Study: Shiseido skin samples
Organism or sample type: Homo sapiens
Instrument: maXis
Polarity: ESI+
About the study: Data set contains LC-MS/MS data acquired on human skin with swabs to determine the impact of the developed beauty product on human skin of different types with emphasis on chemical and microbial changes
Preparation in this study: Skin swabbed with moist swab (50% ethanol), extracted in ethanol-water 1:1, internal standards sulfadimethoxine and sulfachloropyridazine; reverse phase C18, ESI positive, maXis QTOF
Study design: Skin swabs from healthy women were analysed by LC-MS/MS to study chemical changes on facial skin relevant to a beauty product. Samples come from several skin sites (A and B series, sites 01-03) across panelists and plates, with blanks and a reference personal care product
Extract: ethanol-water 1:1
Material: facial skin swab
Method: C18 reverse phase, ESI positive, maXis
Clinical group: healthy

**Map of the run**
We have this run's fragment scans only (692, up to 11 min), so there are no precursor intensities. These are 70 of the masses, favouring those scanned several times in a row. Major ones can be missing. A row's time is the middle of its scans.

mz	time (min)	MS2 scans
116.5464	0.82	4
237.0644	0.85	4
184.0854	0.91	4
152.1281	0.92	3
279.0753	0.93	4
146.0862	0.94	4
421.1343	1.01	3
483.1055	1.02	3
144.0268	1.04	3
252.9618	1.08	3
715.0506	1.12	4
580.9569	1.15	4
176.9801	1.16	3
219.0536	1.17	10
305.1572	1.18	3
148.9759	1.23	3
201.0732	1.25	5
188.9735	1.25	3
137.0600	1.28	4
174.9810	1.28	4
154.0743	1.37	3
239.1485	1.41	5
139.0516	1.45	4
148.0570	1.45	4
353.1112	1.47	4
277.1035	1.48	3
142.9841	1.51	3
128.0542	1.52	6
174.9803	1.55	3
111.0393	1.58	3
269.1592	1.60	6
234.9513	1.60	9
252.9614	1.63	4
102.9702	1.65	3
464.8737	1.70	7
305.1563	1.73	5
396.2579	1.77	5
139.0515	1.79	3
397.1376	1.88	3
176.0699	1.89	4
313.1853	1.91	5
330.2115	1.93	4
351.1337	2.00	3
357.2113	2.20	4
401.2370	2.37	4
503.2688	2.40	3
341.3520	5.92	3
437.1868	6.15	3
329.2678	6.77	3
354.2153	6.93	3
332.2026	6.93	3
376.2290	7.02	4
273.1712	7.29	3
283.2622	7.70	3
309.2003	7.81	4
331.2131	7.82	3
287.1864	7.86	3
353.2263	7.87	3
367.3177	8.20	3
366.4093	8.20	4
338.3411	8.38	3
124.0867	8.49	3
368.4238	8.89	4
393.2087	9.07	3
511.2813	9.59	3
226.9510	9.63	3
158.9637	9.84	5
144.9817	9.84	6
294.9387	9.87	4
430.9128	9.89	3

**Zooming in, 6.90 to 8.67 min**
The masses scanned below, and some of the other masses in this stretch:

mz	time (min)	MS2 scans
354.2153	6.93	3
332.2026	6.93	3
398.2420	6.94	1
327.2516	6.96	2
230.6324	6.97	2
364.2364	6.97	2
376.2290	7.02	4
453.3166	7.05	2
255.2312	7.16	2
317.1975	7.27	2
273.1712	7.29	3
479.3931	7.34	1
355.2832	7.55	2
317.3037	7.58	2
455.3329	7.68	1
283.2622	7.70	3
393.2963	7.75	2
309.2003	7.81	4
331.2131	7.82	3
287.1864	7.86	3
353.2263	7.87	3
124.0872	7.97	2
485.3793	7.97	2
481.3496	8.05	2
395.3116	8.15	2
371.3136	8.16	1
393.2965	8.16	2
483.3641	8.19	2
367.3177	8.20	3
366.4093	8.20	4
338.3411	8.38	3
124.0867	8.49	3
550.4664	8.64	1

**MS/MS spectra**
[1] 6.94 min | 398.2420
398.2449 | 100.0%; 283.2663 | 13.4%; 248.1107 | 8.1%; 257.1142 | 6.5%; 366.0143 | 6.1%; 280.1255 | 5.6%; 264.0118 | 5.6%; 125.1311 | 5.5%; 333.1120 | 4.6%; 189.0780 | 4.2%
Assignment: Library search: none. No confident formula. Low-mass fragments fit 125.1311 C9H17+.

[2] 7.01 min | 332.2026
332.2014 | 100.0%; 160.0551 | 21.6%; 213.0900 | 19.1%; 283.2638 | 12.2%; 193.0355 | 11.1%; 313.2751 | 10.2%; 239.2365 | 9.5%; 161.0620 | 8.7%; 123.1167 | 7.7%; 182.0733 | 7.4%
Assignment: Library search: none. No confident formula.

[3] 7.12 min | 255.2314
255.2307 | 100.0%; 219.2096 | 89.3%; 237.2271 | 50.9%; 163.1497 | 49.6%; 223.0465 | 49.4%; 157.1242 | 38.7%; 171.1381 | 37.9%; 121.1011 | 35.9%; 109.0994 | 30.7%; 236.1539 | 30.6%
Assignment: Composition C16H31O2+; not identified further. Some main peaks are unassigned, so the spectrum may be mixed.

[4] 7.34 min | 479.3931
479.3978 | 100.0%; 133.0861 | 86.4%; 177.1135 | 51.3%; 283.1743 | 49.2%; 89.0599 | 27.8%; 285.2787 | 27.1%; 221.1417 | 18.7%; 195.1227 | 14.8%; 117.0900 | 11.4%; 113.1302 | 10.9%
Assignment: C26H55O7+; most likely C26H54O7 as [M+H]+. No structure assigned. Estimated probability 0.91. Class: Organooxygen compounds.
Candidates for C26H54O7 [M+H]+, with the chance of each:
47% 3,6,9,12,15,18-Hexaoxadotriacontan-1-ol, CCCCCCCCCCCCCCOCCOCCOCCOCCOCCOCCO
53% not listed
Assigned peaks:
479.3978 = precursor
285.2787 = C18H37O2+
283.1743 = C12H27O7+
195.1227 = C8H19O5+
117.0900 = C6H13O2+

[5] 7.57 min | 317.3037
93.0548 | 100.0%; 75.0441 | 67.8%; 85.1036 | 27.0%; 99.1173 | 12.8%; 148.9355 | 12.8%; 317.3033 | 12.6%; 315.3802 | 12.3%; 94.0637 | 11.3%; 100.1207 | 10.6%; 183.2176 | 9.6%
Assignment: Ion formula probably C19H41O3+. This scan alone may not settle the call. Estimated probability 0.80.
Assigned peaks:
317.3033 = precursor
99.1173 = C7H15+
93.0548 = C3H9O3+
75.0441 = C3H7O2+

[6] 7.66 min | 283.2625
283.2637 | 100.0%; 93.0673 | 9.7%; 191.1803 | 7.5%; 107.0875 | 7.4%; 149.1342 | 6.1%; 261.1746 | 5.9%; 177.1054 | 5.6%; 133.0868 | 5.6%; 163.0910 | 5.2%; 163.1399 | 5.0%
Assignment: Composition C18H35O2+; not identified further. This scan alone may not settle the call.

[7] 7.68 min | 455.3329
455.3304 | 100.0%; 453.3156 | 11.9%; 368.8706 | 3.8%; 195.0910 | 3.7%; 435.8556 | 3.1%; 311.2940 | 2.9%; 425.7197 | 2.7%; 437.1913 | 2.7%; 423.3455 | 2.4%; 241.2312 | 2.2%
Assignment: Ion formula probably C24H48NaO6+. Another ion of the same compound would help confirm this.

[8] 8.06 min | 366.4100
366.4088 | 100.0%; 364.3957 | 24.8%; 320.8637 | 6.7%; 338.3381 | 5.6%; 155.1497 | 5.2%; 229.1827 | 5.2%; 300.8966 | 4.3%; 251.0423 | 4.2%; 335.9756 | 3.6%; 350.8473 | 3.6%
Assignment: Ion formula probably C25H52N+.

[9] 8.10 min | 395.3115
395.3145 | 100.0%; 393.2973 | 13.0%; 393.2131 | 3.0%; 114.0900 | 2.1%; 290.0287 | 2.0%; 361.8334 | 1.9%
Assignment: Ion formula probably C24H43O4+. This scan alone may not settle the call.

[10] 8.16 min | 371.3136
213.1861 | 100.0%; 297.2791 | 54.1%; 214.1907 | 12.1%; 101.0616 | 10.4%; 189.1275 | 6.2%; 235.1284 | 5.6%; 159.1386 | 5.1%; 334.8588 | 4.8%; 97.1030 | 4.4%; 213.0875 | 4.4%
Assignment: C22H43O4+; most likely C22H42O4 as [M+H]+. No structure assigned. Estimated probability 0.97. Class: Fatty Acyls.
Candidates for C22H42O4 [M+H]+, with the chance of each:
13% 3-nonanoyloxybutyl nonanoate, CCCCCCCCC(=O)OCCC(C)OC(=O)CCCCCCCC
87% not listed
Assigned peaks:
297.2791 = C19H37O2+ (C3H6O2 lost)
213.1861 = C13H25O2+
189.1275 = C13H17O+
159.1386 = C9H19O2+
101.0616 = C5H9O2+
97.1030 = C7H13+

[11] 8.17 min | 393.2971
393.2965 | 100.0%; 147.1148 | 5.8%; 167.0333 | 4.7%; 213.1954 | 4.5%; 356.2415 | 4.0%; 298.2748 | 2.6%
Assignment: Elutes with scan 10, and together they fit one molecule, C22H42O4, as [M+H]+ there and [M+Na]+ here. That would make the ion C22H42NaO4+.

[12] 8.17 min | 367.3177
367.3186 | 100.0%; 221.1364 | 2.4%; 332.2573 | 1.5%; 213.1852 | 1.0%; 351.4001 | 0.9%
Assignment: Composition C21H44NaO3+; not identified further. Another ion of the same compound would help confirm this.

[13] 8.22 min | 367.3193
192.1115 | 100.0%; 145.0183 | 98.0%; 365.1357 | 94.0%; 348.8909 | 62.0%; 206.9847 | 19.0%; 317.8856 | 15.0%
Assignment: Ion formula probably C21H44NaO3+. Another ion of the same compound would help confirm this.

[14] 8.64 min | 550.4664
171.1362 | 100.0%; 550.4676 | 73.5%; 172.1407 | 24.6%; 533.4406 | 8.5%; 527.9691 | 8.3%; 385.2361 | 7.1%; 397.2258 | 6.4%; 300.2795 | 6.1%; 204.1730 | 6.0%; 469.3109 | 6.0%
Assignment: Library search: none. Candidate ion formulas, none certain: C30H64NO7+, score 0.24; C37H60NO2+, score 0.15.

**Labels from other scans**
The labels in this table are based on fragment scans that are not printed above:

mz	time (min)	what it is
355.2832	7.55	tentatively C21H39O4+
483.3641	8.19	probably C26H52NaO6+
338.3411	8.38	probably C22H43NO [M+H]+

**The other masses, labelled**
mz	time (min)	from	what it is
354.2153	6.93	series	probably an ethoxylated polymer, one of a series with steps of C2H4O
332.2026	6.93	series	probably an ethoxylated polymer, one of a series with steps of C2H4O
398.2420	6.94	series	probably an ethoxylated polymer, one of a series with steps of C2H4O
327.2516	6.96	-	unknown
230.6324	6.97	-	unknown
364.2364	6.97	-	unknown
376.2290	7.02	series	probably an ethoxylated polymer, one of a series with steps of C2H4O
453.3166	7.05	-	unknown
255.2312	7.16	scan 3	probably C16H31O2+ (the spectrum may be mixed)
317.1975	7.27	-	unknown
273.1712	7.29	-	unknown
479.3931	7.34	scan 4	probably C26H54O7 [M+H]+
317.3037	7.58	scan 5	tentatively C19H41O3+
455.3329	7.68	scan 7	tentatively C24H48NaO6+
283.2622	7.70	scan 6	probably C18H35O2+
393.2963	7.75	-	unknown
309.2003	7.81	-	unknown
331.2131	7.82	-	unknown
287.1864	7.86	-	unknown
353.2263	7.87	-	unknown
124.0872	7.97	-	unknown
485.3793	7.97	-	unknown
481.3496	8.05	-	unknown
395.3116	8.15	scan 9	tentatively C24H43O4+
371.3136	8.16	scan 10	probably C22H42O4 [M+H]+
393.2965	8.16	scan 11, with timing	probably [M+Na]+ of the molecule that gives 371.3136 (C22H42O4)
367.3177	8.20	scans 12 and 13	probably C21H44NaO3+
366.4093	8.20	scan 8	tentatively C25H52N+
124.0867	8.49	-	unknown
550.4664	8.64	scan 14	unknown

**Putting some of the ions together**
- At 8.16 min, 2 masses probably come from one molecule, C22H42O4: 371.3136 [M+H]+ and 393.2965 [M+Na]+.